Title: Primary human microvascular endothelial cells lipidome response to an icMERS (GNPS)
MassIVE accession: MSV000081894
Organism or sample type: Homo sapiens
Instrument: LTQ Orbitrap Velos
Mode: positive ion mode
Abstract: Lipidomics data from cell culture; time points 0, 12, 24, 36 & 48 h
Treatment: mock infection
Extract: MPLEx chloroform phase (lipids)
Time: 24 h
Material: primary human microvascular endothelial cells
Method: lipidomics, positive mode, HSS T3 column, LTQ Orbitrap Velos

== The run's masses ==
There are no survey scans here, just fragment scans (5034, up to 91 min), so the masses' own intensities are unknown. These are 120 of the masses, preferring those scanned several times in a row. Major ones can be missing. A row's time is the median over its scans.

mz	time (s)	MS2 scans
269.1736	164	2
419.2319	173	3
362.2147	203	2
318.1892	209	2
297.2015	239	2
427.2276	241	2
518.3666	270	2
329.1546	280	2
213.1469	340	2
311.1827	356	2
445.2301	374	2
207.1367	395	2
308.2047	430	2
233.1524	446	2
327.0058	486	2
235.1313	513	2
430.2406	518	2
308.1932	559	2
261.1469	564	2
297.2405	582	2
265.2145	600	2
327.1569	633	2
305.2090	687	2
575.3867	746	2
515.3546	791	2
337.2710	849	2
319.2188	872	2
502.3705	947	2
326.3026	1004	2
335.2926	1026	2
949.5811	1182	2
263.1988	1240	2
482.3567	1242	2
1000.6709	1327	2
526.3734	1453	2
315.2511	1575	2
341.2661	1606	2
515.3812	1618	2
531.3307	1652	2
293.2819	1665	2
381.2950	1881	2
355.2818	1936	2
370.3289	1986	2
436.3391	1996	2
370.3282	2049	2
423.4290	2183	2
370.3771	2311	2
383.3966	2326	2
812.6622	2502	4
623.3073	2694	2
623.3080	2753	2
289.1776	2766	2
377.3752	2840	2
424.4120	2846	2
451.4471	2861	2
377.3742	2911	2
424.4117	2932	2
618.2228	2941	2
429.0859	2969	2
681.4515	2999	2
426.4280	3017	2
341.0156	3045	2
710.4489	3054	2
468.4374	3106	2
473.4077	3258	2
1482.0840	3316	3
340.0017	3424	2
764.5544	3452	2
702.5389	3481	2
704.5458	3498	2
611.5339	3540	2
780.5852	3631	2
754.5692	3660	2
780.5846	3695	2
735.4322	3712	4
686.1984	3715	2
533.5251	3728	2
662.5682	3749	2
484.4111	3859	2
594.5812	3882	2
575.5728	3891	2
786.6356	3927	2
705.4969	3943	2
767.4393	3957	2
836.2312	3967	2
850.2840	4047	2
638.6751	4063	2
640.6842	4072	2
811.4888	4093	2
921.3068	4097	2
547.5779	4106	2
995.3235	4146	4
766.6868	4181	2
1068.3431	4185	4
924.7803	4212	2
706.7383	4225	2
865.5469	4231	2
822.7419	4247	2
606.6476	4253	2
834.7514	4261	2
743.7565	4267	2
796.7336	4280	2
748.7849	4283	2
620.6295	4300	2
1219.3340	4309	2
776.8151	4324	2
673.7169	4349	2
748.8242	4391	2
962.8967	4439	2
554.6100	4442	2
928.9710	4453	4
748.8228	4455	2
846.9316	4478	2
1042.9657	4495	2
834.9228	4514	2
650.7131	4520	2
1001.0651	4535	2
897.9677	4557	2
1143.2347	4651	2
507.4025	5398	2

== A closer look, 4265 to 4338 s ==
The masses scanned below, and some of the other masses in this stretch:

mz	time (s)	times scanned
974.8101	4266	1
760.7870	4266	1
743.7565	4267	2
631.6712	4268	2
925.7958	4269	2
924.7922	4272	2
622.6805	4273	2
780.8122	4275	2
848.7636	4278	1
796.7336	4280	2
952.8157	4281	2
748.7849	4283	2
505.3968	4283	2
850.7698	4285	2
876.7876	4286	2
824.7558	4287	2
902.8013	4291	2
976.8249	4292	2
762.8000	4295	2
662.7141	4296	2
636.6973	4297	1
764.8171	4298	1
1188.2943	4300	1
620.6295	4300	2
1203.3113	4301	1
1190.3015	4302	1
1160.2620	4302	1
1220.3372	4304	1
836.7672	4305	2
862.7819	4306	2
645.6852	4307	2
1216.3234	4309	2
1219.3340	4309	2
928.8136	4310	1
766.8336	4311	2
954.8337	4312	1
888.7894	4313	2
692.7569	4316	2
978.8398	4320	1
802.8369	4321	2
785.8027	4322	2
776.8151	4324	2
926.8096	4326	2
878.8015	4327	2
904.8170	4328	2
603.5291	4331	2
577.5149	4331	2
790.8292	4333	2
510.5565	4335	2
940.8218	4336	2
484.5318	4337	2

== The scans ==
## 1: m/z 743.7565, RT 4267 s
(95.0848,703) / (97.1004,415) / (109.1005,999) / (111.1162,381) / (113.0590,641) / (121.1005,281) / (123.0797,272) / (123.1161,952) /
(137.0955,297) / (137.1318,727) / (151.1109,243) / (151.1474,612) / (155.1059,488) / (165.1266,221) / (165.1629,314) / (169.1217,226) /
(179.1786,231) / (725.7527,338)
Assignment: Formula candidates: C51H99O2+, score 0.57. The first would be C51H98O2 as [M+H]+. Under C51H99O2+: fragment formulas: 179.1786 C13H23+, 169.1217 C10H17O2+, 165.1629 C12H21+, 165.1266 C11H17O+, 155.1059 C9H15O2+, 151.1474 C11H19+, 151.1109 C10H15O+, 137.1318 C10H17+, 137.0955 C9H13O+, 123.1161 C9H15+, 123.0797 C8H11O+, 121.1005 C9H13+, 113.0590 C6H9O2+, 111.1162 C8H15+, 109.1005 C8H13+, 97.1004 C7H13+, 95.0848 C7H11+. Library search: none.

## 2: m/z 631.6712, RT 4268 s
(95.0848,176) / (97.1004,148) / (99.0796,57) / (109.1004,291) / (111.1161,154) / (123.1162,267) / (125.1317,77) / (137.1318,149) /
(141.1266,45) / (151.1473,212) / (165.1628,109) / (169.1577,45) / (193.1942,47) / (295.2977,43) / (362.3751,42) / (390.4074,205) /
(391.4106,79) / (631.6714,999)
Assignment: Ion formula probably C44H87O+.
Peak assignments: 631.6714: precursor; 295.2977: C20H39O+; 193.1942: C14H25+; 169.1577: C11H21O+; 165.1628: C12H21+; 151.1473: C11H19+; 141.1266: C9H17O+; 137.1318: C10H17+; 125.1317: C9H17+; 123.1162: C9H15+; 111.1161: C8H15+; 109.1004: C8H13+; 99.0796: C6H11O+; 97.1004: C7H13+; 95.0848: C7H11+

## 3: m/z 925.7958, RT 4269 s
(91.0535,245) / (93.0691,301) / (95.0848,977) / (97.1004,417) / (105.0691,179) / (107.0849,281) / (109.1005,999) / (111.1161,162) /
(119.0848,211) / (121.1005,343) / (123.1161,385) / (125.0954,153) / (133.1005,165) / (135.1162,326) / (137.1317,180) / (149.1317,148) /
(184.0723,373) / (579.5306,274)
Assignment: Small ions: 149.1317 C11H17+, 137.1317 C10H17+, 135.1162 C10H15+, 133.1005 C10H13+, 125.0954 C8H13O+, 123.1161 C9H15+, 121.1005 C9H13+, 119.0848 C9H11+, 111.1161 C8H15+, 109.1005 C8H13+, 107.0849 C8H11+, 105.0691 C8H9+, 97.1004 C7H13+, 95.0848 C7H11+, 93.0691 C7H9+, 91.0535 C7H7+. Commonly read as 91.0535 (benzyl or tropylium), though other structures fit. No confident formula. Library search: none.

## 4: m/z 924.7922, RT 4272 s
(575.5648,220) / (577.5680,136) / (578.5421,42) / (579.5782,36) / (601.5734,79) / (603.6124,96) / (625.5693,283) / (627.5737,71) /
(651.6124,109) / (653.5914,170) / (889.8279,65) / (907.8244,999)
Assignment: Ion formula probably C59H106NO6+. This scan alone may not settle the call. Much of the strong signal is not assigned to this ion.

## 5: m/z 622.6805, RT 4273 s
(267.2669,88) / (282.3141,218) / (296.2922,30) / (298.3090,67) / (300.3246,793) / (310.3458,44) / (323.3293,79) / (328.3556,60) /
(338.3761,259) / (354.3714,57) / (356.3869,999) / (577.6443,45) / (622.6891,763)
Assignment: Formula candidates: C42H88NO+, score 0.82. Under C42H88NO+: fragments: 356.3869 C23H50NO+, 354.3714 C23H48NO+, 338.3761 C23H48N+, 328.3556 C21H46NO+, 323.3293 C22H43O+, 310.3458 C21H44N+, 300.3246 C19H42NO+, 298.3090 C19H40NO+, 282.3141 C19H40N+, 267.2669 C18H35O+. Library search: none.

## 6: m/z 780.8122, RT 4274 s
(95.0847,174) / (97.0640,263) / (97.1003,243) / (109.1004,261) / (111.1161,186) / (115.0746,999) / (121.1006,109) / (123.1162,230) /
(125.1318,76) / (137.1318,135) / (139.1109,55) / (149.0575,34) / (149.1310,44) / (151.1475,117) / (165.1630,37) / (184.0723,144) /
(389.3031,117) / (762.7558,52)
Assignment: Small ions: 151.1475 C11H19+, 139.1109 C9H15O+, 137.1318 C10H17+, 125.1318 C9H17+, 123.1162 C9H15+, 121.1006 C9H13+, 115.0746 C6H11O2+, 111.1161 C8H15+, 109.1004 C8H13+, 97.1003 C7H13+, 97.0640 C6H9O+, 95.0847 C7H11+. No confident formula. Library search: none.

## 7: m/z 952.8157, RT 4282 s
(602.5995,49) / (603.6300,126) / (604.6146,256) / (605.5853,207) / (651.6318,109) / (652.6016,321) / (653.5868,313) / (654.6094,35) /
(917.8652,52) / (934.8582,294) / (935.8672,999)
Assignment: Ion formula probably C61H108NO6+. What was isolated is the M+2 isotope of that ion.

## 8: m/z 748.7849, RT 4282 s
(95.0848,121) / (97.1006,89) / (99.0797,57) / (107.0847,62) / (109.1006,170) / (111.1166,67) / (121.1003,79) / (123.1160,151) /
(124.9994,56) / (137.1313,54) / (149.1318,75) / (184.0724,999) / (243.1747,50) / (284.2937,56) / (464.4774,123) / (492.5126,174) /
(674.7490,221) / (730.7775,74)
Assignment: Small ions: 149.1318 C11H17+, 137.1313 C10H17+, 123.1160 C9H15+, 121.1003 C9H13+, 111.1166 C8H15+, 109.1006 C8H13+, 107.0847 C8H11+, 99.0797 C6H11O+, 97.1006 C7H13+, 95.0848 C7H11+. No confident formula. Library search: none.

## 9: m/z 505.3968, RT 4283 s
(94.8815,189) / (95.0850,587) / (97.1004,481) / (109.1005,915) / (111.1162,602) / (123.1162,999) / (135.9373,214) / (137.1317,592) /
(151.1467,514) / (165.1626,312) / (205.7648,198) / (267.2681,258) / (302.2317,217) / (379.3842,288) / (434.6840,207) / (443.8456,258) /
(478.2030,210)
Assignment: Formula candidates: C30H53N2O4+, score 0.76. The first would be C30H52N2O4 as [M+H]+. Under C30H53N2O4+: assigned ions: 302.2317 C16H32NO4+, 165.1626 C12H21+, 151.1467 C11H19+, 137.1317 C10H17+, 123.1162 C9H15+, 111.1162 C8H15+, 109.1005 C8H13+, 97.1004 C7H13+, 95.0850 C7H11+. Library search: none.

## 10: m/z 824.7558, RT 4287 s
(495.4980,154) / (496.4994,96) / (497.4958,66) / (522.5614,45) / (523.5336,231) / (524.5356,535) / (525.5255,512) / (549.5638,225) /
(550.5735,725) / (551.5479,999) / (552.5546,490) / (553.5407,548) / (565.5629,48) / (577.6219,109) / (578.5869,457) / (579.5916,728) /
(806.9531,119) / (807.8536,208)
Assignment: Ion formula probably C51H100NO6+. What was isolated is the M+2 isotope of that ion.

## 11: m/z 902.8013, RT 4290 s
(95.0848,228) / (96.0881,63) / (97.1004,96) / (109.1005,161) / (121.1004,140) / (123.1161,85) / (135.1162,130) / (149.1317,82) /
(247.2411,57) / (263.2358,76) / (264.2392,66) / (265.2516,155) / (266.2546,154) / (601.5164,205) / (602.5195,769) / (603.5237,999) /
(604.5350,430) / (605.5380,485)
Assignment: Small ions: 149.1317 C11H17+, 135.1162 C10H15+, 123.1161 C9H15+, 121.1004 C9H13+, 109.1005 C8H13+, 97.1004 C7H13+, 95.0848 C7H11+. No confident formula. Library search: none.

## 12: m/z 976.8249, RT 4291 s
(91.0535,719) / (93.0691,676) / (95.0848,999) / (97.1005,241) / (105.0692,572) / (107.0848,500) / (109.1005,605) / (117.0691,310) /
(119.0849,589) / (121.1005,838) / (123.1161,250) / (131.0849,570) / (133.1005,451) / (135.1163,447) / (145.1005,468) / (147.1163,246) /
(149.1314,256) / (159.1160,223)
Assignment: Ion formula probably C63H110NO6+.
Peak assignments: 159.1160: C12H15+; 149.1314: C11H17+; 147.1163: C11H15+; 145.1005: C11H13+; 135.1163: C10H15+; 133.1005: C10H13+; 131.0849: C10H11+; 123.1161: C9H15+; 121.1005: C9H13+; 119.0849: C9H11+; 117.0691: C9H9+; 109.1005: C8H13+; 107.0848: C8H11+; 105.0692: C8H9+; 97.1005: C7H13+; 95.0848: C7H11+; 93.0691: C7H9+; 91.0535: C7H7+

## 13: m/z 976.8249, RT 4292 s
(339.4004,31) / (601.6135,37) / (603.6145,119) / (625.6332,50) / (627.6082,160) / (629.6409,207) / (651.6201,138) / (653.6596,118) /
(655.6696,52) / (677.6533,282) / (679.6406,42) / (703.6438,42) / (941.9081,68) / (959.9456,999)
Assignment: Ion formula probably C63H110NO6+.

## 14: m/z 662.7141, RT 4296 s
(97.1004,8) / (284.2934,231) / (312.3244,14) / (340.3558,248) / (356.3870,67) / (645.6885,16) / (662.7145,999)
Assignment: Ion formula probably C45H92NO+.
Peak assignments: 662.7145: precursor; 645.6885: C45H89O+ (loss of NH3); 356.3870: C23H50NO+; 340.3558: C22H46NO+; 312.3244: C20H42NO+; 284.2934: C18H38NO+
Chance of each structure for C45H91NO [M+H]+: CCCCCCCCCCCCCCCCCCCCCCCNC(=O)CCCCCCCCCCCCCCCCCCCCC (in silico): 17%; not listed: 83%

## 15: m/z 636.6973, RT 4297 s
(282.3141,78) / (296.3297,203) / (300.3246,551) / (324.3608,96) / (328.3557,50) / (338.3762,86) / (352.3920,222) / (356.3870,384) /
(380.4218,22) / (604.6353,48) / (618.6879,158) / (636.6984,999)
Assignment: Ion formula probably C43H90NO+.
Peak assignments: 636.6984: precursor; 618.6879: C43H88N+ (loss of H2O); 356.3870: C23H50NO+; 352.3920: C24H50N+; 338.3762: C23H48N+; 328.3557: C21H46NO+; 324.3608: C22H46N+; 300.3246: C19H42NO+; 296.3297: C20H42N+; 282.3141: C19H40N+

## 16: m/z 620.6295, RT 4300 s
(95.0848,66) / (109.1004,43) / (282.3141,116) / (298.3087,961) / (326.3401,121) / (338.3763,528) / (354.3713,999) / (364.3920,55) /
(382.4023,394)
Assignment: The ion is C41H82NO2+.
Peak assignments: 382.4023: C25H52NO+; 364.3920: C25H50N+; 354.3713: C23H48NO+; 338.3763: C23H48N+; 326.3401: C21H44NO+; 298.3087: C19H40NO+; 282.3141: C19H40N+; 109.1004: C8H13+; 95.0848: C7H11+

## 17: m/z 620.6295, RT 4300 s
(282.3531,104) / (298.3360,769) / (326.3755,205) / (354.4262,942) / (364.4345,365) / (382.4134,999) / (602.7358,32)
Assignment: Ion formula probably C41H82NO2+. Much of the strong signal is not assigned to this ion.

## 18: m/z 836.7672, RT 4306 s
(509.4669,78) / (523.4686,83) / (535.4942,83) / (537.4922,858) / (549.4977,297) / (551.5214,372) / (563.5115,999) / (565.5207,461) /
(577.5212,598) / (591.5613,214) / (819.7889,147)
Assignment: Ion formula probably C52H102NO6+. This scan alone may not settle the call.

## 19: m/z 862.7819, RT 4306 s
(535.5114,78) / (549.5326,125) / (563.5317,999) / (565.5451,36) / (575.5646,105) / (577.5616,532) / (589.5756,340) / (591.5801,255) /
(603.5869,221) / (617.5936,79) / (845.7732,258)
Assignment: Ion formula probably C54H104NO6+. This scan alone may not settle the call.

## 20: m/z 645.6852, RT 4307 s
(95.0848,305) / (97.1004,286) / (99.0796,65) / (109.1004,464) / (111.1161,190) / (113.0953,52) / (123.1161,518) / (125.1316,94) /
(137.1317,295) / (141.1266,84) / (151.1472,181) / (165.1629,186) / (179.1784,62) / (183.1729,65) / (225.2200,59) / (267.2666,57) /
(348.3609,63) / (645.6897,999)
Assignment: Formula candidates: C45H89O+, score 0.67. The first would be C45H88O as [M+H]+. Under C45H89O+: fragments: 267.2666 C18H35O+, 225.2200 C15H29O+, 183.1729 C12H23O+, 179.1784 C13H23+, 165.1629 C12H21+, 151.1472 C11H19+, 141.1266 C9H17O+, 137.1317 C10H17+, 125.1316 C9H17+, 123.1161 C9H15+, 113.0953 C7H13O+, 111.1161 C8H15+, 109.1004 C8H13+, 99.0796 C6H11O+, 97.1004 C7H13+, 95.0848 C7H11+. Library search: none.

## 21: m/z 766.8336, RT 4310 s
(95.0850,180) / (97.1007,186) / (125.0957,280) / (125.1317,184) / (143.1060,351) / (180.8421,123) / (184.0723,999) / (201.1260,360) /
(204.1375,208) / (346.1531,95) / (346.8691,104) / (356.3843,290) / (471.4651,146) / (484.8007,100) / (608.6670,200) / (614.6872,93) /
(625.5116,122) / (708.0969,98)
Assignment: Small ions: 143.1060 C8H15O2+, 125.1317 C9H17+, 125.0957 C8H13O+, 97.1007 C7H13+, 95.0850 C7H11+. No confident formula. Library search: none.

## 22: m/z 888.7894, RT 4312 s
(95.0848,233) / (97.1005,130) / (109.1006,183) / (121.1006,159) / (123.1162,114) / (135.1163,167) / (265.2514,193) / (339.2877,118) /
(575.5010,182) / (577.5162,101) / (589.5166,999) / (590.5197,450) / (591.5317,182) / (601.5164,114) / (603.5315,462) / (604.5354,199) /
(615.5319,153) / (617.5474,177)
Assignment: Likely formula C56H102O6 ([M+NH4]+, ion C56H106NO6+).
Peak assignments: 617.5474: C40H73O4+; 615.5319: C40H71O4+; 603.5315: C39H71O4+; 601.5164: C39H69O4+; 591.5317: C38H71O4+; 589.5166: C38H69O4+; 577.5162: C37H69O4+; 575.5010: C37H67O4+; 339.2877: C21H39O3+; 265.2514: C18H33O+; 135.1163: C10H15+; 123.1162: C9H15+; 121.1006: C9H13+; 109.1006: C8H13+; 97.1005: C7H13+; 95.0848: C7H11+

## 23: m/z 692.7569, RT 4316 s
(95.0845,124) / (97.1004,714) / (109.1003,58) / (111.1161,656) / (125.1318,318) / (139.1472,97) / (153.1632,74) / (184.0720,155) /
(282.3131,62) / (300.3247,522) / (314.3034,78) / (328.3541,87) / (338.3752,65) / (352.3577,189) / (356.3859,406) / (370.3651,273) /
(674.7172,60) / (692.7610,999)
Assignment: Likely inorganic or metal-containing ion. This scan alone may not settle the call.

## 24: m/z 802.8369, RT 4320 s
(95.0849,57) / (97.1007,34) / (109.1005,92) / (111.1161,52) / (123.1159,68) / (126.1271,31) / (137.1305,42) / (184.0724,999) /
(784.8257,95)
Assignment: Small ions: 123.1159 C9H15+, 111.1161 C8H15+, 109.1005 C8H13+, 95.0849 C7H11+. No confident formula. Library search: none.

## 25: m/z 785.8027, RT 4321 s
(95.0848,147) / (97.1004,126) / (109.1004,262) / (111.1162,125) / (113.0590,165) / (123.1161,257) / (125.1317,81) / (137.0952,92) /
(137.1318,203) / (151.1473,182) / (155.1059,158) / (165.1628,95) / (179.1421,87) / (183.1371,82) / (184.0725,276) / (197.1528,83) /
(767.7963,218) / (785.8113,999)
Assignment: Small ions: 165.1628 C12H21+, 155.1059 C9H15O2+, 151.1473 C11H19+, 137.1318 C10H17+, 137.0952 C9H13O+, 125.1317 C9H17+, 123.1161 C9H15+, 113.0590 C6H9O2+, 111.1162 C8H15+, 109.1004 C8H13+, 97.1004 C7H13+, 95.0848 C7H11+. No confident formula. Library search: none.

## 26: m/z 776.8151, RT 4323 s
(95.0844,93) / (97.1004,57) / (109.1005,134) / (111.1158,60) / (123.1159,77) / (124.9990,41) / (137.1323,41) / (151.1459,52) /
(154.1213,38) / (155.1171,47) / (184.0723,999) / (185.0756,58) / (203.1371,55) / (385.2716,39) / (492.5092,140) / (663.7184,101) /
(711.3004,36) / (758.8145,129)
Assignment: Small ions: 123.1159 C9H15+, 111.1158 C8H15+, 109.1005 C8H13+, 97.1004 C7H13+, 95.0844 C7H11+. No confident formula. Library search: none.

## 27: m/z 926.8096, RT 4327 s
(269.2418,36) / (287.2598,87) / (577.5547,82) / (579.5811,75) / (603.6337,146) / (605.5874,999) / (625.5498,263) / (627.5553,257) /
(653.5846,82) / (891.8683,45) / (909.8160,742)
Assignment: Ion formula probably C59H108NO6+.
Peak assignments: 653.5846: C44H77O3+; 627.5553: C41H73NO3+•; 625.5498: C42H73O3+; 605.5874: C43H75N+•; 579.5811: C42H75+

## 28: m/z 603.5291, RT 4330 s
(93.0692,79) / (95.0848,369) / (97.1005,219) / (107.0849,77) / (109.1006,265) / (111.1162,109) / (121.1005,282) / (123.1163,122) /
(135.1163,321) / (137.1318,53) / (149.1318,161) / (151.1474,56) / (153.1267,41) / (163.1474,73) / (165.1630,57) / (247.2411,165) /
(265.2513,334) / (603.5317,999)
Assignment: The ion is C39H71O4+. Likely class: Glycerolipids.
Peak assignments: 603.5317: precursor; 265.2513: C18H33O+; 247.2411: C18H31+; 165.1630: C12H21+; 163.1474: C12H19+; 153.1267: C10H17O+; 151.1474: C11H19+; 149.1318: C11H17+; 137.1318: C10H17+; 135.1163: C10H15+; 123.1163: C9H15+; 121.1005: C9H13+; 111.1162: C8H15+; 109.1006: C8H13+; 107.0849: C8H11+; 97.1005: C7H13+; 95.0848: C7H11+; 93.0692: C7H9+

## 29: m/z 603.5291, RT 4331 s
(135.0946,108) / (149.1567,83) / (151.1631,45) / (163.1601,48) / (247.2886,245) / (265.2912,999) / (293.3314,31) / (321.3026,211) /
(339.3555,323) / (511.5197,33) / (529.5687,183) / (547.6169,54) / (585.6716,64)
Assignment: Ion formula probably C39H71O4+. This scan alone may not settle the call.

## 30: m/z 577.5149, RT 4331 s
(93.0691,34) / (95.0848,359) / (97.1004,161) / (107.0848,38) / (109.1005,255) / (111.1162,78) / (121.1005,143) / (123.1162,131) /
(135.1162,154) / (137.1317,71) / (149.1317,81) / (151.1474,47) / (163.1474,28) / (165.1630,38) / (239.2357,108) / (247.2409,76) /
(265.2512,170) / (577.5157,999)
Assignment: The ion is C37H69O4+. Likely class: Glycerolipids.
Peak assignments: 577.5157: precursor; 265.2512: C18H33O+; 247.2409: C18H31+; 239.2357: C16H31O+; 165.1630: C12H21+; 163.1474: C12H19+; 151.1474: C11H19+; 149.1317: C11H17+; 137.1317: C10H17+; 135.1162: C10H15+; 123.1162: C9H15+; 121.1005: C9H13+; 111.1162: C8H15+; 109.1005: C8H13+; 107.0848: C8H11+; 97.1004: C7H13+; 95.0848: C7H11+; 93.0691: C7H9+

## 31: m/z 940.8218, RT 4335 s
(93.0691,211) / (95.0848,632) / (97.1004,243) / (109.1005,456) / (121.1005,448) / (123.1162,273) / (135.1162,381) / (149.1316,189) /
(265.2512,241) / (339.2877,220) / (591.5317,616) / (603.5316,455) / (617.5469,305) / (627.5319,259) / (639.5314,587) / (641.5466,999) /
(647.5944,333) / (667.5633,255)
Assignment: Level 3: TG 57:5 | C60H106O6 | [M+NH4]+.
Peak assignments: 667.5633: C44H75O4+; 647.5944: C42H79O4+; 641.5466: C42H73O4+; 639.5314: C42H71O4+; 627.5319: C41H71O4+; 617.5469: C40H73O4+; 603.5316: C39H71O4+; 591.5317: C38H71O4+; 339.2877: C21H39O3+; 265.2512: C18H33O+; 149.1316: C11H17+; 135.1162: C10H15+; 123.1162: C9H15+; 121.1005: C9H13+; 109.1005: C8H13+; 97.1004: C7H13+; 95.0848: C7H11+; 93.0691: C7H9+

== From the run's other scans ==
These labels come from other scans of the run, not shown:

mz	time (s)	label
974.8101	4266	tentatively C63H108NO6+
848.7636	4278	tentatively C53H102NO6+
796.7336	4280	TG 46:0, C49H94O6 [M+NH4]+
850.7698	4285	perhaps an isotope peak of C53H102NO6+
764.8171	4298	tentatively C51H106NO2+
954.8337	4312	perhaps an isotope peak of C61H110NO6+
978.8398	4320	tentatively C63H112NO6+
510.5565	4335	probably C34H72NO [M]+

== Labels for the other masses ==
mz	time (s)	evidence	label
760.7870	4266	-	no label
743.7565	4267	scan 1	no label
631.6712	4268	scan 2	tentatively C44H87O+
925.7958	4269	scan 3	no label
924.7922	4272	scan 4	tentatively C59H106NO6+ (the spectrum may be mixed)
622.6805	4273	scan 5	no label
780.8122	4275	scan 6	no label
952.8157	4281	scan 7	perhaps an isotope peak of C61H108NO6+
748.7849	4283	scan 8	no label
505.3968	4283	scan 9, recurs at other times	no label (perhaps background, or a peak's tail)
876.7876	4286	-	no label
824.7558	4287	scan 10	perhaps an isotope peak of C51H100NO6+
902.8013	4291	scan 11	no label
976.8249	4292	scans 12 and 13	tentatively C63H110NO6+
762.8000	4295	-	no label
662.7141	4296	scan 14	tentatively C45H92NO+
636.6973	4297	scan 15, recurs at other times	tentatively C43H90NO+ (perhaps background, or a peak's tail)
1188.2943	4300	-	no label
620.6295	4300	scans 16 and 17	C41H82NO2+
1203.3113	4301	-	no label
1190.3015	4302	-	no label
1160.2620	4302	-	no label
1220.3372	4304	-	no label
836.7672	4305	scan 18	tentatively C52H102NO6+
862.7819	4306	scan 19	tentatively C54H104NO6+
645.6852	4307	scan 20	no label
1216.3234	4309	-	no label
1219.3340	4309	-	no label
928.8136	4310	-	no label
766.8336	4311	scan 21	no label
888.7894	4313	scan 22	probably C56H102O6 [M+NH4]+
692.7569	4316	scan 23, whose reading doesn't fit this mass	no label
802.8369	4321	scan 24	no label
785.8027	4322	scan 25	no label
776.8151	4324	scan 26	no label
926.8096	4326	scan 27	tentatively C59H108NO6+
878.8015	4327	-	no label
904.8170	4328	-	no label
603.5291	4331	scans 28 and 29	C39H71O4+
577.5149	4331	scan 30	C37H69O4+
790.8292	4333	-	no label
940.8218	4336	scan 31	TG 57:5, C60H106O6 [M+NH4]+
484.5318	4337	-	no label